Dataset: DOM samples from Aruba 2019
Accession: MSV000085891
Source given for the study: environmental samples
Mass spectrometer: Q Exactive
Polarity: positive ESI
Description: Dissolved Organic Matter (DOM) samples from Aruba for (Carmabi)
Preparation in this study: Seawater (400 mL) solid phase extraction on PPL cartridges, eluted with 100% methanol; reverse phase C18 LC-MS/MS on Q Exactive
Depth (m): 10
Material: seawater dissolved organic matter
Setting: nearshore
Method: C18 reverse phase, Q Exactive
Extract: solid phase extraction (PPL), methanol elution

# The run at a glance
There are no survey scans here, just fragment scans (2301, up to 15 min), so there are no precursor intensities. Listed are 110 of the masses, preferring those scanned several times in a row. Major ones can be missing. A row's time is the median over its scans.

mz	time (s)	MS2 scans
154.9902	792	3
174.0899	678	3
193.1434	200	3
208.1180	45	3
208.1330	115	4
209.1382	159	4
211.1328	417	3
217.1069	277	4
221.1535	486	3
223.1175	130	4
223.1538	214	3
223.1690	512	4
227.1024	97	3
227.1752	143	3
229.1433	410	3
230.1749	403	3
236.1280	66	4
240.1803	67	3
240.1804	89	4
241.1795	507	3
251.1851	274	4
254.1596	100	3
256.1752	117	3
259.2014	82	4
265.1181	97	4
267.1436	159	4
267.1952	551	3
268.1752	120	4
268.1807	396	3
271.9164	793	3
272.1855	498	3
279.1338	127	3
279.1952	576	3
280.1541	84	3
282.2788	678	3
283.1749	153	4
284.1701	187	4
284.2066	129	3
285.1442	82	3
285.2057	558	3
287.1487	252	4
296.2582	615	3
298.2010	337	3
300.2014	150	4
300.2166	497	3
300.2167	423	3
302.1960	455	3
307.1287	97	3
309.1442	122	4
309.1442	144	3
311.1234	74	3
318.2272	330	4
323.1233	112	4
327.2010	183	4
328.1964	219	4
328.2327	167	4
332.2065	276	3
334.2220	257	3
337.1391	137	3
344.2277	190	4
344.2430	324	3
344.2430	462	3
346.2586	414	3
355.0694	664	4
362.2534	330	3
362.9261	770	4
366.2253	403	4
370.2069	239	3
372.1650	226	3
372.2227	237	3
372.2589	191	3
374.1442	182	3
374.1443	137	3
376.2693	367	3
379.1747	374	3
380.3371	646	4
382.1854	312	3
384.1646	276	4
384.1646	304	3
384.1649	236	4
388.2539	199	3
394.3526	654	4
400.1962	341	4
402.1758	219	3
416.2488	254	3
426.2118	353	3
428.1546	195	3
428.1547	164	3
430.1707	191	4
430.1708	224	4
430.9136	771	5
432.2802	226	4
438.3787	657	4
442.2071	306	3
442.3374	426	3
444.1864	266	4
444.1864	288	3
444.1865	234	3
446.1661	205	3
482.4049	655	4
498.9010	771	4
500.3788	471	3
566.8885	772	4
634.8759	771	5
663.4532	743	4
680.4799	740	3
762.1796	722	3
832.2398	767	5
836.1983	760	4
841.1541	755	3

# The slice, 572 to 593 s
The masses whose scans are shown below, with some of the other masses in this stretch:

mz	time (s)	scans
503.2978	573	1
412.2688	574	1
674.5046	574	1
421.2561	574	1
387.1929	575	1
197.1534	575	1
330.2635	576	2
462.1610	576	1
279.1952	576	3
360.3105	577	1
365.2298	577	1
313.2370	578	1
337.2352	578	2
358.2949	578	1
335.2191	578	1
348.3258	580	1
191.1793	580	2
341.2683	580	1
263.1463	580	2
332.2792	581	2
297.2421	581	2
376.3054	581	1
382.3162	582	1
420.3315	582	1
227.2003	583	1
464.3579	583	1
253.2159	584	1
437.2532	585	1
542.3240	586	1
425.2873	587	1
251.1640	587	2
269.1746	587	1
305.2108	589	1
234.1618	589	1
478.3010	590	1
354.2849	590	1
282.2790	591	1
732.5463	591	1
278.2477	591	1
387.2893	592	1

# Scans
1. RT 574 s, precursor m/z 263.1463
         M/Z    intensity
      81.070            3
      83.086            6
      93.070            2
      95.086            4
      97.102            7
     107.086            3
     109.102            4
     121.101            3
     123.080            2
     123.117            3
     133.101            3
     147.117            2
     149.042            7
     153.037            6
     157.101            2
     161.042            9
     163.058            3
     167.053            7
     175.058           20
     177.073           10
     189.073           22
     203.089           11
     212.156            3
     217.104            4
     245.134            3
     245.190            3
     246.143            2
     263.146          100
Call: Likely formula C16H22OS ([M+H]+, ion C16H23OS+).
Structure candidates for C16H22OS [M+H]+, most likely first:
  11% CC1(C)CCCC2(C)c3ccccc3S(=O)CC12 (in silico)
  89% something else
Fragment ions:
  m/z 81.070 C6H9+ (C10H14OS lost)
  m/z 83.086 C6H11+ (C10H12OS lost)
  m/z 93.070 C7H9+ (C9H14OS lost)
  m/z 95.086 C7H11+ (C9H12OS lost)
  m/z 97.102 C7H13+ (C9H10OS lost)
  m/z 107.086 C8H11+ (C8H12OS lost)
  m/z 109.102 C8H13+ (C8H10OS lost)
  m/z 121.101 C9H13+ (C7H10OS lost)
  m/z 123.080 C8H11O+ (C8H12S lost)
  m/z 123.117 C9H15+ (C7H8OS lost)
  m/z 133.101 C10H13+ (C6H10OS lost)
  m/z 147.117 C11H15+ (C5H8OS lost)
  m/z 149.042 C9H9S+ (C7H14O lost)
  m/z 153.037 C8H9OS+ (C8H14 lost)
  m/z 157.101 C12H13+ (C4H10OS lost)
  m/z 161.042 C10H9S+ (C6H14O lost)
  m/z 163.058 C10H11S+ (C6H12O lost)
  m/z 167.053 C9H11OS+ (C7H12 lost)
  m/z 175.058 C11H11S+ (C5H12O lost)
  m/z 177.073 C11H13S+ (C5H10O lost)
  m/z 189.073 C12H13S+ (C4H10O lost)
  m/z 203.089 C13H15S+ (C3H8O lost)
  m/z 212.156 C16H20+•
  m/z 217.104 C14H17S+ (C2H6O lost)
  m/z 263.146 precursor

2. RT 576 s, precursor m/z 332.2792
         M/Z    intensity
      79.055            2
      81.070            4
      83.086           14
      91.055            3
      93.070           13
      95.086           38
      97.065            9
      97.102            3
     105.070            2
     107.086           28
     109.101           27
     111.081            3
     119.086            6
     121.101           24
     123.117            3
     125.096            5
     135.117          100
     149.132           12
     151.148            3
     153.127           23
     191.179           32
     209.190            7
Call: Likely formula C18H34O4 ([M+NH4]+, ion C18H38NO4+).
Structure candidates for C18H34O4 [M+NH4]+, most likely first:
  29% CC(C)CC(C)(C#CC(C)(CC(C)C)OCCO)OCCO
  71% something else
Fragment ions:
  m/z 83.086 C6H11+
  m/z 93.070 C7H9+
  m/z 95.086 C7H11+
  m/z 97.065 C6H9O+
  m/z 107.086 C8H11+
  m/z 109.101 C8H13+
  m/z 119.086 C9H11+
  m/z 121.101 C9H13+
  m/z 125.096 C8H13O+
  m/z 135.117 C10H15+
  m/z 149.132 C11H17+
  m/z 153.127 C10H17O+

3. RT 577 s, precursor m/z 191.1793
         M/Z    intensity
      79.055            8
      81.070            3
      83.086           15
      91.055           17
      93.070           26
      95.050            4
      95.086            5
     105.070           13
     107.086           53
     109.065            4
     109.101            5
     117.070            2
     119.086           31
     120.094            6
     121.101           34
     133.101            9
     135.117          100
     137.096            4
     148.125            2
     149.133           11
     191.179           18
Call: Ion formula C14H23+; adduct and structure open. Possibly formed in the source.
Fragment ions:
  m/z 79.055 C6H7+ (C8H16 lost)
  m/z 83.086 C6H11+ (C8H12 lost)
  m/z 91.055 C7H7+ (C7H16 lost)
  m/z 93.070 C7H9+ (C7H14 lost)
  m/z 95.086 C7H11+ (C7H12 lost)
  m/z 105.070 C8H9+ (C6H14 lost)
  m/z 107.086 C8H11+ (C6H12 lost)
  m/z 109.101 C8H13+ (C6H10 lost)
  m/z 119.086 C9H11+ (C5H12 lost)
  m/z 121.101 C9H13+ (C5H10 lost)
  m/z 133.101 C10H13+ (C4H10 lost)
  m/z 135.117 C10H15+ (C4H8 lost)
  m/z 149.133 C11H17+ (C3H6 lost)
  m/z 191.179 precursor

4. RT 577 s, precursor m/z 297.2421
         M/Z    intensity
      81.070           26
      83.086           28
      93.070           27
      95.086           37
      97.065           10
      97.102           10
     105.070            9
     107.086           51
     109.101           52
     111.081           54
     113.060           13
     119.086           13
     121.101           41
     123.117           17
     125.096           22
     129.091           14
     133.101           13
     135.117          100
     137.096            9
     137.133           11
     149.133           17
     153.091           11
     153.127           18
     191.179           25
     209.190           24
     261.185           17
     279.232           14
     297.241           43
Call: Appears at about the same time as scan 2, and the two masses fit one molecule, C18H34O4, as [M+NH4]+ there and [M+H-H2O]+ here. That would make the ion C18H33O3+.
Fragment ions:
  m/z 81.070 C6H9+
  m/z 83.086 C6H11+
  m/z 93.070 C7H9+
  m/z 95.086 C7H11+
  m/z 97.065 C6H9O+
  m/z 97.102 C7H13+
  m/z 105.070 C8H9+
  m/z 107.086 C8H11+ (C10H22O3 lost)
  m/z 109.101 C8H13+ (C10H20O3 lost)
  m/z 111.081 C7H11O+ (C11H22O2 lost)
  m/z 113.060 C6H9O2+ (C12H24O lost)
  m/z 119.086 C9H11+
  m/z 121.101 C9H13+ (C9H20O3 lost)
  m/z 123.117 C9H15+ (C9H18O3 lost)
  m/z 125.096 C8H13O+ (C10H20O2 lost)
  m/z 129.091 C7H13O2+ (C11H20O lost)
  m/z 133.101 C10H13+
  m/z 135.117 C10H15+ (C8H18O3 lost)
  m/z 137.096 C9H13O+ (C9H20O2 lost)
  m/z 137.133 C10H17+ (C8H16O3 lost)
  m/z 149.133 C11H17+ (C7H16O3 lost)
  m/z 153.091 C9H13O2+ (C9H20O lost)
  m/z 153.127 C10H17O+ (C8H16O2 lost)
  m/z 191.179 C14H23+ (C4H10O3 lost)
  m/z 209.190 C14H25O+ (C4H8O2 lost)
  m/z 279.232 C18H31O2+ (H2O lost)
  m/z 297.241 precursor

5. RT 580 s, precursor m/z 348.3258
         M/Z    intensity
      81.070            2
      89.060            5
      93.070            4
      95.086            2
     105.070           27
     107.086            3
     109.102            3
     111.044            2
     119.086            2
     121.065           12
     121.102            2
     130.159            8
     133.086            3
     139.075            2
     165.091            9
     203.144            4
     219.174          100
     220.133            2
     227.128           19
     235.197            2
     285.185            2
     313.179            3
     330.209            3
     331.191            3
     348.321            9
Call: Ion formula C23H42NO+; adduct and structure open. Likely class: Benzene and substituted derivatives.
Fragment ions:
  m/z 93.070 C7H9+
  m/z 105.070 C8H9+
  m/z 121.065 C8H9O+
  m/z 130.159 C8H20N+
  m/z 219.174 C15H23O+ (C8H19N lost)

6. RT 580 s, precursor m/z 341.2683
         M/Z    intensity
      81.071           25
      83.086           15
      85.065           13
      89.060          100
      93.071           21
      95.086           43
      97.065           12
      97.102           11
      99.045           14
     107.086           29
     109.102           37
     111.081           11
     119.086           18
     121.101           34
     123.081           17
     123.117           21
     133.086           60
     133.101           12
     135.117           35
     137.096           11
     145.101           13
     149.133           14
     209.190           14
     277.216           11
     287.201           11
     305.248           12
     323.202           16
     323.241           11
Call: Tentatively 3-[(Z)-tetradec-9-enoyl]oxyhexanoic acid, CCCCC=CCCCCCCCC(=O)OC(CCC)CC(=O)O or a related isomer (C20H36O4, [M+H]+).
Structure candidates for C20H36O4 [M+H]+, most likely first:
  19% 3-[(Z)-tetradec-9-enoyl]oxyhexanoic acid, CCCCC=CCCCCCCCC(=O)OC(CCC)CC(=O)O
  81% something else
Fragment ions:
  m/z 81.071 C6H9+
  m/z 83.086 C6H11+
  m/z 85.065 C5H9O+
  m/z 93.071 C7H9+
  m/z 95.086 C7H11+
  m/z 97.065 C6H9O+
  m/z 97.102 C7H13+
  m/z 99.045 C5H7O2+
  m/z 107.086 C8H11+
  m/z 109.102 C8H13+
  m/z 111.081 C7H11O+
  m/z 119.086 C9H11+
  m/z 121.101 C9H13+
  m/z 123.081 C8H11O+
  m/z 123.117 C9H15+
  m/z 133.101 C10H13+
  m/z 135.117 C10H15+
  m/z 137.096 C9H13O+
  m/z 145.101 C11H13+
  m/z 149.133 C11H17+ (C9H20O4 lost)
  m/z 209.190 C14H25O+ (C6H12O3 lost)
  m/z 277.216 C18H29O2+
  m/z 305.248 C20H33O2+ (2 H2O lost)

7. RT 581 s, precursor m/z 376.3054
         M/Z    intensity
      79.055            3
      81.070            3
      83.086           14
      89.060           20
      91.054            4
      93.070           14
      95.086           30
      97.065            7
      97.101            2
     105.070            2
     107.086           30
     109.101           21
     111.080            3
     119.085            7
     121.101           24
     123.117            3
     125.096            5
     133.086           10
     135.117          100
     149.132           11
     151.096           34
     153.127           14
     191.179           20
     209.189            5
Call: Likely formula C20H38O5 ([M+NH4]+, ion C20H42NO5+).
Fragment ions:
  m/z 83.086 C6H11+
  m/z 93.070 C7H9+
  m/z 95.086 C7H11+
  m/z 97.065 C6H9O+
  m/z 107.086 C8H11+
  m/z 109.101 C8H13+
  m/z 119.085 C9H11+
  m/z 121.101 C9H13+
  m/z 125.096 C8H13O+
  m/z 135.117 C10H15+
  m/z 149.132 C11H17+
  m/z 151.096 C6H15O4+
  m/z 153.127 C10H17O+
  m/z 191.179 C14H23+

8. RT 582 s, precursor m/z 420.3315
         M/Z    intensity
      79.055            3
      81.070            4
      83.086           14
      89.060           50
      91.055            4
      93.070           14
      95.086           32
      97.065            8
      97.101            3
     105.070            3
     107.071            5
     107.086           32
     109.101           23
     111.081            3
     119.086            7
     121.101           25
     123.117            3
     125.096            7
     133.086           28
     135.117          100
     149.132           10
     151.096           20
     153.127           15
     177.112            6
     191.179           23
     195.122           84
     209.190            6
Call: Likely formula C22H42O6 ([M+NH4]+, ion C22H46NO6+).
Fragment ions:
  m/z 83.086 C6H11+
  m/z 93.070 C7H9+
  m/z 95.086 C7H11+
  m/z 97.065 C6H9O+
  m/z 107.071 C4H11O3+
  m/z 107.086 C8H11+
  m/z 109.101 C8H13+
  m/z 119.086 C9H11+
  m/z 121.101 C9H13+
  m/z 125.096 C8H13O+
  m/z 135.117 C10H15+
  m/z 149.132 C11H17+
  m/z 151.096 C6H15O4+
  m/z 153.127 C10H17O+
  m/z 191.179 C14H23+
  m/z 195.122 C8H19O5+
  m/z 209.190 C14H25O+

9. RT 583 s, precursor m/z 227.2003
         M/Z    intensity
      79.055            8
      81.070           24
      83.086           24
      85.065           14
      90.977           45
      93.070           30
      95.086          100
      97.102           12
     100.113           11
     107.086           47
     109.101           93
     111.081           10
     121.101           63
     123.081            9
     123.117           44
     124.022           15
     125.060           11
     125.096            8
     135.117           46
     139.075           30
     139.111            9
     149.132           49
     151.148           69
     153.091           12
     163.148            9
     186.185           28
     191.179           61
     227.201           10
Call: Likely formula C14H26O2 ([M+H]+, ion C14H27O2+).
Fragment ions:
  m/z 79.055 C6H7+
  m/z 81.070 C6H9+ (C8H18O2 lost)
  m/z 83.086 C6H11+ (C8H16O2 lost)
  m/z 85.065 C5H9O+ (C9H18O lost)
  m/z 93.070 C7H9+
  m/z 95.086 C7H11+ (C7H16O2 lost)
  m/z 97.102 C7H13+ (C7H14O2 lost)
  m/z 107.086 C8H11+
  m/z 109.101 C8H13+ (C6H14O2 lost)
  m/z 111.081 C7H11O+ (C7H16O lost)
  m/z 121.101 C9H13+
  m/z 123.081 C8H11O+
  m/z 123.117 C9H15+ (C5H12O2 lost)
  m/z 125.096 C8H13O+ (C6H14O lost)
  m/z 139.111 C9H15O+ (C5H12O lost)
  m/z 149.132 C11H17+
  m/z 151.148 C11H19+ (C3H8O2 lost)
  m/z 163.148 C12H19+
  m/z 191.179 C14H23+ (2 H2O lost)
  m/z 227.201 precursor

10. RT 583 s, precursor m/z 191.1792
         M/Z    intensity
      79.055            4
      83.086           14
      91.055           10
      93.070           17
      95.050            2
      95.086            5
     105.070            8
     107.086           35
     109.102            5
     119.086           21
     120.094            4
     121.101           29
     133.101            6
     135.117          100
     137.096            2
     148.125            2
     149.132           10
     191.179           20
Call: Elutes with scan 9, and together they fit one molecule, C14H26O2, as [M+H]+ there and [M+H-2H2O]+ here. That would make the ion C14H23+.
Fragment ions:
  m/z 79.055 C6H7+ (C8H16 lost)
  m/z 83.086 C6H11+ (C8H12 lost)
  m/z 91.055 C7H7+ (C7H16 lost)
  m/z 93.070 C7H9+ (C7H14 lost)
  m/z 95.086 C7H11+ (C7H12 lost)
  m/z 105.070 C8H9+ (C6H14 lost)
  m/z 107.086 C8H11+ (C6H12 lost)
  m/z 109.102 C8H13+ (C6H10 lost)
  m/z 119.086 C9H11+ (C5H12 lost)
  m/z 121.101 C9H13+ (C5H10 lost)
  m/z 133.101 C10H13+ (C4H10 lost)
  m/z 135.117 C10H15+ (C4H8 lost)
  m/z 149.132 C11H17+ (C3H6 lost)
  m/z 191.179 precursor

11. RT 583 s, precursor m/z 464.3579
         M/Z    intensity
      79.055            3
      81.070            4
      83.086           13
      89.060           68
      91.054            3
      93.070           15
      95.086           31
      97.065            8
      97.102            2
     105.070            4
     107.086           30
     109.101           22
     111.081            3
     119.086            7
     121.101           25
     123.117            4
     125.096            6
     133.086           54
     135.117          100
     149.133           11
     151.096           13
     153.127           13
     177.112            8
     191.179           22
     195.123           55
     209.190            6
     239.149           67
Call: Likely formula C24H46O7 ([M+NH4]+, ion C24H50NO7+). A better scan would help confirm this.
Fragment ions:
  m/z 83.086 C6H11+
  m/z 93.070 C7H9+
  m/z 95.086 C7H11+
  m/z 97.065 C6H9O+
  m/z 107.086 C8H11+
  m/z 109.101 C8H13+
  m/z 119.086 C9H11+
  m/z 121.101 C9H13+
  m/z 125.096 C8H13O+
  m/z 135.117 C10H15+
  m/z 149.133 C11H17+
  m/z 151.096 C6H15O4+
  m/z 153.127 C10H17O+
  m/z 191.179 C14H23+
  m/z 195.123 C8H19O5+
  m/z 209.190 C14H25O+
  m/z 239.149 C10H23O6+

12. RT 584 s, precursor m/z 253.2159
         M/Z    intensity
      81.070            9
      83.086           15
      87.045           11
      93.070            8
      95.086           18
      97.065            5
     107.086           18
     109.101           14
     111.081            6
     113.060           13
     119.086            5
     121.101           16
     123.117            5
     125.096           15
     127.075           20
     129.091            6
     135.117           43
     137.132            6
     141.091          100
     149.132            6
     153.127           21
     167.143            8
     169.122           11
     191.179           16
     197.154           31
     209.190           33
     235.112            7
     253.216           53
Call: Ion formula C16H29O2+; adduct and structure open.
Fragment ions:
  m/z 81.070 C6H9+ (C10H20O2 lost)
  m/z 83.086 C6H11+ (C10H18O2 lost)
  m/z 87.045 C4H7O2+ (C12H22 lost)
  m/z 93.070 C7H9+ (C9H20O2 lost)
  m/z 95.086 C7H11+ (C9H18O2 lost)
  m/z 97.065 C6H9O+ (C10H20O lost)
  m/z 107.086 C8H11+ (C8H18O2 lost)
  m/z 109.101 C8H13+ (C8H16O2 lost)
  m/z 111.081 C7H11O+ (C9H18O lost)
  m/z 113.060 C6H9O2+ (C10H20 lost)
  m/z 119.086 C9H11+
  m/z 121.101 C9H13+ (C7H16O2 lost)
  m/z 123.117 C9H15+ (C7H14O2 lost)
  m/z 125.096 C8H13O+ (C8H16O lost)
  m/z 127.075 C7H11O2+ (C9H18 lost)
  m/z 129.091 C7H13O2+ (C9H16 lost)
  m/z 135.117 C10H15+ (C6H14O2 lost)
  m/z 137.132 C10H17+ (C6H12O2 lost)
  m/z 141.091 C8H13O2+ (C8H16 lost)
  m/z 149.132 C11H17+ (C5H12O2 lost)
  m/z 153.127 C10H17O+ (C6H12O lost)
  m/z 167.143 C11H19O+ (C5H10O lost)
  m/z 169.122 C10H17O2+ (C6H12 lost)
  m/z 191.179 C14H23+ (C2H6O2 lost)
  m/z 197.154 C12H21O2+ (C4H8 lost)
  m/z 209.190 C14H25O+ (C2H4O lost)
  m/z 253.216 precursor

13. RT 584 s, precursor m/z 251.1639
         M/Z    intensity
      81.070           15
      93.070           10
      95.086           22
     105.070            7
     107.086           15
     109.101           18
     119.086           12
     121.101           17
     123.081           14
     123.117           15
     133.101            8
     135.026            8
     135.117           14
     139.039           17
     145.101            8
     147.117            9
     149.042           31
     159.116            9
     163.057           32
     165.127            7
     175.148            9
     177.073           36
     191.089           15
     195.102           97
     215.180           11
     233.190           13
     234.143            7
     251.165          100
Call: Likely formula C15H22O3 ([M+H]+, ion C15H23O3+).
Structure candidates for C15H22O3 [M+H]+, most likely first:
  13% 3,5-Di-Tert-Butyl-4-Hydroxybenzoic Acid, CC(C)(C)c1cc(C(=O)O)cc(C(C)(C)C)c1O
  87% something else
Fragment ions:
  m/z 81.070 C6H9+ (C9H14O3 lost)
  m/z 93.070 C7H9+ (C8H14O3 lost)
  m/z 95.086 C7H11+ (C8H12O3 lost)
  m/z 105.070 C8H9+ (C7H14O3 lost)
  m/z 107.086 C8H11+ (C7H12O3 lost)
  m/z 109.101 C8H13+ (C7H10O3 lost)
  m/z 119.086 C9H11+ (C6H12O3 lost)
  m/z 121.101 C9H13+ (C6H10O3 lost)
  m/z 123.081 C8H11O+ (C7H12O2 lost)
  m/z 123.117 C9H15+ (C6H8O3 lost)
  m/z 133.101 C10H13+ (C5H10O3 lost)
  m/z 135.117 C10H15+ (C5H8O3 lost)
  m/z 139.039 C7H7O3+ (C8H16 lost)
  m/z 145.101 C11H13+ (C4H10O3 lost)
  m/z 147.117 C11H15+ (C4H8O3 lost)
  m/z 159.116 C12H15+ (C3H8O3 lost)
  m/z 165.127 C11H17O+ (C4H6O2 lost)
  m/z 175.148 C13H19+ (C2H4O3 lost)
  m/z 195.102 C11H15O3+ (C4H8 lost)
  m/z 251.165 precursor

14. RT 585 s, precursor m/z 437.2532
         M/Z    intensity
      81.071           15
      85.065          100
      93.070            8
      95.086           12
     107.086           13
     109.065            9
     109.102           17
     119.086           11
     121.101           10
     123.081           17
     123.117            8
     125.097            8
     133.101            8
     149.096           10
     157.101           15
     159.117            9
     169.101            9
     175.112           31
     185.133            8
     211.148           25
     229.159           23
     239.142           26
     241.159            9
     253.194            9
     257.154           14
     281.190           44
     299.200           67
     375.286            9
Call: Likely formula C24H36O7 ([M+H]+, ion C24H37O7+). Likely class: Prenol lipids.
Fragment ions:
  m/z 81.071 C6H9+
  m/z 85.065 C5H9O+
  m/z 93.070 C7H9+
  m/z 95.086 C7H11+
  m/z 107.086 C8H11+
  m/z 109.065 C7H9O+
  m/z 109.102 C8H13+
  m/z 119.086 C9H11+
  m/z 121.101 C9H13+
  m/z 123.081 C8H11O+
  m/z 123.117 C9H15+
  m/z 125.097 C8H13O+
  m/z 133.101 C10H13+
  m/z 149.096 C10H13O+
  m/z 157.101 C12H13+
  m/z 159.117 C12H15+
  m/z 169.101 C13H13+
  m/z 175.112 C12H15O+
  m/z 185.133 C14H17+
  m/z 211.148 C16H19+
  m/z 229.159 C16H21O+
  m/z 241.159 C17H21O+ (C7H16O6 lost)
  m/z 257.154 C17H21O2+ (C7H16O5 lost)
  m/z 299.200 C20H27O2+ (C4H10O5 lost)

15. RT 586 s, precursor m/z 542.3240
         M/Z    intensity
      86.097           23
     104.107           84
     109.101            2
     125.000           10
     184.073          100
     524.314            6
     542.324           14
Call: Lipid: LPC 20:5 (C28H48NO7P, [M+H]+).
Fragment ions:
  m/z 86.097 C5H12N+
  m/z 104.107 C5H14NO+
  m/z 125.000 C2H6O4P+
  m/z 184.073 C5H15NO4P+
  m/z 524.314 C28H47NO6P+ (H2O lost)
  m/z 542.324 precursor

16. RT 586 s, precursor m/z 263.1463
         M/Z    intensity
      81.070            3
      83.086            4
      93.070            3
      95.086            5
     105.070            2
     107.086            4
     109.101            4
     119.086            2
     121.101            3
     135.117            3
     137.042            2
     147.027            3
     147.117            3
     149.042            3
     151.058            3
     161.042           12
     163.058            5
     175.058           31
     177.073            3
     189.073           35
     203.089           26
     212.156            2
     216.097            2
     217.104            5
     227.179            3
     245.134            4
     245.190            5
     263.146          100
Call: Likely formula C16H22OS ([M+H]+, ion C16H23OS+).
Structure candidates for C16H22OS [M+H]+, most likely first:
  11% CC1(C)CCCC2(C)c3ccccc3S(=O)CC12 (in silico)
  89% something else
Fragment ions:
  m/z 81.070 C6H9+ (C10H14OS lost)
  m/z 83.086 C6H11+ (C10H12OS lost)
  m/z 93.070 C7H9+ (C9H14OS lost)
  m/z 95.086 C7H11+ (C9H12OS lost)
  m/z 105.070 C8H9+ (C8H14OS lost)
  m/z 107.086 C8H11+ (C8H12OS lost)
  m/z 109.101 C8H13+ (C8H10OS lost)
  m/z 119.086 C9H11+ (C7H12OS lost)
  m/z 121.101 C9H13+ (C7H10OS lost)
  m/z 135.117 C10H15+ (C6H8OS lost)
  m/z 137.042 C8H9S+ (C8H14O lost)
  m/z 147.027 C9H7S+ (C7H16O lost)
  m/z 147.117 C11H15+ (C5H8OS lost)
  m/z 149.042 C9H9S+ (C7H14O lost)
  m/z 151.058 C9H11S+ (C7H12O lost)
  m/z 161.042 C10H9S+ (C6H14O lost)
  m/z 163.058 C10H11S+ (C6H12O lost)
  m/z 175.058 C11H11S+ (C5H12O lost)
  m/z 177.073 C11H13S+ (C5H10O lost)
  m/z 189.073 C12H13S+ (C4H10O lost)
  m/z 203.089 C13H15S+ (C3H8O lost)
  m/z 217.104 C14H17S+ (C2H6O lost)
  m/z 263.146 precursor

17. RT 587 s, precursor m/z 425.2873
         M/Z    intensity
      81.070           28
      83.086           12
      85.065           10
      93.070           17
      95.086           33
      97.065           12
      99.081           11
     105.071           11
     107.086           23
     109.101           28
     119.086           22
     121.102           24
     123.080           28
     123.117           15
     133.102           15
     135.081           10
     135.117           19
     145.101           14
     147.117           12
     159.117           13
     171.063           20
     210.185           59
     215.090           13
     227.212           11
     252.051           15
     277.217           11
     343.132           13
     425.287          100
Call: Elutes with scan 8, and together they fit one molecule, C22H42O6, as [M+NH4]+ there and [M+Na]+ here. So this ion is probably C22H42NaO6+.
Fragment ions:
  m/z 81.070 C6H9+
  m/z 83.086 C6H11+
  m/z 85.065 C5H9O+
  m/z 93.070 C7H9+
  m/z 95.086 C7H11+
  m/z 97.065 C6H9O+
  m/z 99.081 C6H11O+
  m/z 105.071 C8H9+
  m/z 107.086 C8H11+
  m/z 109.101 C8H13+
  m/z 119.086 C9H11+
  m/z 121.102 C9H13+
  m/z 123.080 C8H11O+
  m/z 123.117 C9H15+
  m/z 133.102 C10H13+
  m/z 135.081 C9H11O+
  m/z 135.117 C10H15+
  m/z 145.101 C11H13+
  m/z 147.117 C11H15+
  m/z 159.117 C12H15+
  m/z 171.063 C6H12NaO4+
  m/z 215.090 C8H16NaO5+
  m/z 425.287 precursor

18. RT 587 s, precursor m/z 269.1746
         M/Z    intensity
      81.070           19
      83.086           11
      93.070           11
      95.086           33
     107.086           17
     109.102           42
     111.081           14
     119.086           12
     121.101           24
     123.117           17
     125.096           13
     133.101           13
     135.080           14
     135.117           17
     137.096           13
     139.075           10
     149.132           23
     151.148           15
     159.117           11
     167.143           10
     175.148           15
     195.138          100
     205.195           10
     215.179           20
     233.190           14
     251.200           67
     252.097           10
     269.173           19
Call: Ion formula C15H25O4+; adduct and structure open.
Fragment ions:
  m/z 81.070 C6H9+ (C9H16O4 lost)
  m/z 83.086 C6H11+ (C9H14O4 lost)
  m/z 93.070 C7H9+ (C8H16O4 lost)
  m/z 95.086 C7H11+ (C8H14O4 lost)
  m/z 107.086 C8H11+ (C7H14O4 lost)
  m/z 109.102 C8H13+ (C7H12O4 lost)
  m/z 111.081 C7H11O+ (C8H14O3 lost)
  m/z 119.086 C9H11+ (C6H14O4 lost)
  m/z 121.101 C9H13+ (C6H12O4 lost)
  m/z 123.117 C9H15+ (C6H10O4 lost)
  m/z 125.096 C8H13O+ (C7H12O3 lost)
  m/z 133.101 C10H13+ (C5H12O4 lost)
  m/z 135.080 C9H11O+ (C6H14O3 lost)
  m/z 135.117 C10H15+ (C5H10O4 lost)
  m/z 137.096 C9H13O+ (C6H12O3 lost)
  m/z 139.075 C8H11O2+ (C7H14O2 lost)
  m/z 149.132 C11H17+ (C4H8O4 lost)
  m/z 151.148 C11H19+ (C4H6O4 lost)
  m/z 159.117 C12H15+
  m/z 167.143 C11H19O+ (C4H6O3 lost)
  m/z 175.148 C13H19+ (C2H6O4 lost)
  m/z 195.138 C12H19O2+ (C3H6O2 lost)
  m/z 269.173 precursor

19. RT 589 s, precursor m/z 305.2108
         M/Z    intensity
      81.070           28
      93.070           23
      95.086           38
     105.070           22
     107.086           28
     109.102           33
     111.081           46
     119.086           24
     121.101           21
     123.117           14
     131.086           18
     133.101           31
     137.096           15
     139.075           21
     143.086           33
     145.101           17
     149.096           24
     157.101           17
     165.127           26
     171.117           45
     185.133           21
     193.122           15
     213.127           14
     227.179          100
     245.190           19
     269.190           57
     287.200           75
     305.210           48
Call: Ion formula C19H29O3+; adduct and structure open.
Structure candidates for C19H28O3 [M+H]+, most likely first:
  15% 11-Ketoandrosterone, CC12CC(=O)C3C(CCC4CC(O)CCC43C)C1CCC2=O
  4% CC1=CC(=O)CC2C1(C)CCC1CC(CC(=O)O)CCC12C
  81% something else
Fragment ions:
  m/z 81.070 C6H9+
  m/z 93.070 C7H9+
  m/z 95.086 C7H11+
  m/z 105.070 C8H9+
  m/z 107.086 C8H11+ (C11H18O3 lost)
  m/z 109.102 C8H13+ (C11H16O3 lost)
  m/z 111.081 C7H11O+ (C12H18O2 lost)
  m/z 119.086 C9H11+ (C10H18O3 lost)
  m/z 121.101 C9H13+ (C10H16O3 lost)
  m/z 123.117 C9H15+ (C10H14O3 lost)
  m/z 131.086 C10H11+ (C9H18O3 lost)
  m/z 133.101 C10H13+ (C9H16O3 lost)
  m/z 137.096 C9H13O+ (C10H16O2 lost)
  m/z 139.075 C8H11O2+ (C11H18O lost)
  m/z 143.086 C11H11+ (C8H18O3 lost)
  m/z 145.101 C11H13+ (C8H16O3 lost)
  m/z 149.096 C10H13O+ (C9H16O2 lost)
  m/z 157.101 C12H13+ (C7H16O3 lost)
  m/z 165.127 C11H17O+ (C8H12O2 lost)
  m/z 171.117 C13H15+ (C6H14O3 lost)
  m/z 185.133 C14H17+ (C5H12O3 lost)
  m/z 193.122 C12H17O2+ (C7H12O lost)
  m/z 227.179 C17H23+ (C2H6O3 lost)
  m/z 245.190 C17H25O+ (C2H4O2 lost)
  m/z 269.190 C19H25O+ (2 H2O lost)
  m/z 305.210 precursor

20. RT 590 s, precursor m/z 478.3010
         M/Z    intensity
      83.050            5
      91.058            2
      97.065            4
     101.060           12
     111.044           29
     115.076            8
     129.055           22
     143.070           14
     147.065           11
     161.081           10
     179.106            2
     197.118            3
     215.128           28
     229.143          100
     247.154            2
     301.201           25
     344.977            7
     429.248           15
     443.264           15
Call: Likely formula C23H40O9 ([M+NH4]+, ion C23H44NO9+).
Fragment ions:
  m/z 83.050 C5H7O+
  m/z 101.060 C5H9O2+
  m/z 111.044 C6H7O2+
  m/z 115.076 C6H11O2+
  m/z 129.055 C6H9O3+
  m/z 143.070 C7H11O3+
  m/z 147.065 C6H11O4+
  m/z 161.081 C7H13O4+
  m/z 215.128 C11H19O4+
  m/z 229.143 C12H21O4+
  m/z 301.201 C16H29O5+ (C7H15NO4 lost)
  m/z 429.248 C22H37O8+
  m/z 443.264 C23H39O8+ (H2O + NH3 lost)

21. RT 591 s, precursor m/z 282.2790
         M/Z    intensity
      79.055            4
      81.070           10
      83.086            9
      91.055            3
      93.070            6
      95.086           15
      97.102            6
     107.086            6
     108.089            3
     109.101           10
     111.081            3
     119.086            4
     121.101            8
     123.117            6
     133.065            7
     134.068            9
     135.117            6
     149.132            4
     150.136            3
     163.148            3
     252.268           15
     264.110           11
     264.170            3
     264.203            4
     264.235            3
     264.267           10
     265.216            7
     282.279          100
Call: Ion formula C18H36NO+; adduct and structure open.
Fragment ions:
  m/z 79.055 C6H7+
  m/z 81.070 C6H9+
  m/z 83.086 C6H11+ (C12H25NO lost)
  m/z 91.055 C7H7+
  m/z 93.070 C7H9+
  m/z 95.086 C7H11+ (C11H25NO lost)
  m/z 97.102 C7H13+ (C11H23NO lost)
  m/z 107.086 C8H11+
  m/z 109.101 C8H13+ (C10H23NO lost)
  m/z 111.081 C7H11O+ (C11H25N lost)
  m/z 119.086 C9H11+
  m/z 121.101 C9H13+
  m/z 123.117 C9H15+ (C9H21NO lost)
  m/z 135.117 C10H15+
  m/z 149.132 C11H17+
  m/z 252.268 C17H34N+ (CH2O lost)
  m/z 282.279 precursor

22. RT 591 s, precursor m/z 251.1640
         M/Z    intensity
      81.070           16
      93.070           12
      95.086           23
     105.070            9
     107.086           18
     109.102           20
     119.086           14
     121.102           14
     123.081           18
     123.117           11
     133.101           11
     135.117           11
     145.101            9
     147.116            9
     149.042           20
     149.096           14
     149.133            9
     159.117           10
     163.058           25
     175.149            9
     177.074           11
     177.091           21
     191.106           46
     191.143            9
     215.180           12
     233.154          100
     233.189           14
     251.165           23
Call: Likely formula C15H22O3 ([M+H]+, ion C15H23O3+).
Fragment ions:
  m/z 81.070 C6H9+ (C9H14O3 lost)
  m/z 93.070 C7H9+ (C8H14O3 lost)
  m/z 95.086 C7H11+ (C8H12O3 lost)
  m/z 105.070 C8H9+ (C7H14O3 lost)
  m/z 107.086 C8H11+ (C7H12O3 lost)
  m/z 109.102 C8H13+ (C7H10O3 lost)
  m/z 119.086 C9H11+ (C6H12O3 lost)
  m/z 121.102 C9H13+ (C6H10O3 lost)
  m/z 123.081 C8H11O+ (C7H12O2 lost)
  m/z 123.117 C9H15+ (C6H8O3 lost)
  m/z 133.101 C10H13+ (C5H10O3 lost)
  m/z 135.117 C10H15+ (C5H8O3 lost)
  m/z 145.101 C11H13+ (C4H10O3 lost)
  m/z 147.116 C11H15+ (C4H8O3 lost)
  m/z 149.096 C10H13O+ (C5H10O2 lost)
  m/z 149.133 C11H17+ (C4H6O3 lost)
  m/z 159.117 C12H15+ (C3H8O3 lost)
  m/z 175.149 C13H19+ (C2H4O3 lost)
  m/z 177.091 C11H13O2+ (C4H10O lost)
  m/z 191.106 C12H15O2+ (C3H8O lost)
  m/z 191.143 C13H19O+ (C2H4O2 lost)
  m/z 233.154 C15H21O2+ (H2O lost)
  m/z 251.165 precursor

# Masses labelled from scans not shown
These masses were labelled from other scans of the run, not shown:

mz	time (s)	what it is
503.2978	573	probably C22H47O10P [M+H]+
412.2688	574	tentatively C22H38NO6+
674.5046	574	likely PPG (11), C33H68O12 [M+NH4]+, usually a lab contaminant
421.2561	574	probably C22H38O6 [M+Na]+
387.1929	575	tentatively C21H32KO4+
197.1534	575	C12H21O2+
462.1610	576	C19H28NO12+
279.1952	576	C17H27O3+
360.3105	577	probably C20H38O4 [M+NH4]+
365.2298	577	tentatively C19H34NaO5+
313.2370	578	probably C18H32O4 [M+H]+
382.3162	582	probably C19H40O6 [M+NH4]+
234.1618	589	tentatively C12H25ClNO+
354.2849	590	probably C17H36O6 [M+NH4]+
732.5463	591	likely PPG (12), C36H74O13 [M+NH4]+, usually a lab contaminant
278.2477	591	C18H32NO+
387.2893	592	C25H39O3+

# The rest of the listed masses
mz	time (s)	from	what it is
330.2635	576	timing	probably [M+NH4]+ of the molecule that gives 313.2370 (C18H32O4)
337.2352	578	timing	probably [M+Na]+ of the molecule that gives 332.2792 (C18H34O4)
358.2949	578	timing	probably [M+NH4]+ of the molecule that gives 341.2683 (tentatively 3-[(Z)-tetradec-9-enoyl]oxyhexanoic acid or an isomer)
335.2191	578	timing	probably [M+Na]+ of the molecule that gives 313.2370 (C18H32O4)
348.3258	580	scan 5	C23H42NO+
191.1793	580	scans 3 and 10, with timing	probably [M+H-2H2O]+ of the molecule that gives 227.2003 (C14H26O2)
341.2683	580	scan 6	tentatively 3-[(Z)-tetradec-9-enoyl]oxyhexanoic acid or an isomer, C20H36O4 [M+H]+
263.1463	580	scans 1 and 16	probably C16H22OS [M+H]+
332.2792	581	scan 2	probably C18H34O4 [M+NH4]+
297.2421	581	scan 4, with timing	probably [M+H-H2O]+ of the molecule that gives 332.2792 (C18H34O4)
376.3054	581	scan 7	probably C20H38O5 [M+NH4]+
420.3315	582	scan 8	probably C22H42O6 [M+NH4]+
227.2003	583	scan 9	probably C14H26O2 [M+H]+
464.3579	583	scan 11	probably C24H46O7 [M+NH4]+
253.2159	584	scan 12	C16H29O2+
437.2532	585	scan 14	probably C24H36O7 [M+H]+
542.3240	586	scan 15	LPC 20:5, C28H48NO7P [M+H]+
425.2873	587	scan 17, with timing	probably [M+Na]+ of the molecule that gives 420.3315 (C22H42O6)
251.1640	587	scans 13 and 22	probably C15H22O3 [M+H]+
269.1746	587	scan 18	C15H25O4+
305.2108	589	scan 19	C19H29O3+
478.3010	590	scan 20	probably C23H40O9 [M+NH4]+
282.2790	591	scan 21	C18H36NO+

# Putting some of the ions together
- At 578 s, 3 masses probably come from one molecule, C18H32O4: 313.2370 [M+H]+, 335.2191 [M+Na]+ and 330.2635 [M+NH4]+.
- At 580 s, 2 masses probably come from one molecule, tentatively 3-[(Z)-tetradec-9-enoyl]oxyhexanoic acid or an isomer (C20H36O4): 341.2683 [M+H]+ and 358.2949 [M+NH4]+.
- At 581 s, 3 masses probably come from one molecule, C18H34O4: 332.2792 [M+NH4]+, 337.2352 [M+Na]+ and 297.2421 [M+H-H2O]+.
- At 582 s, 2 masses probably come from one molecule, C22H42O6: 420.3315 [M+NH4]+ and 425.2873 [M+Na]+.
- At 583 s, 2 masses probably come from one molecule, C14H26O2: 227.2003 [M+H]+ and 191.1793 [M+H-2H2O]+.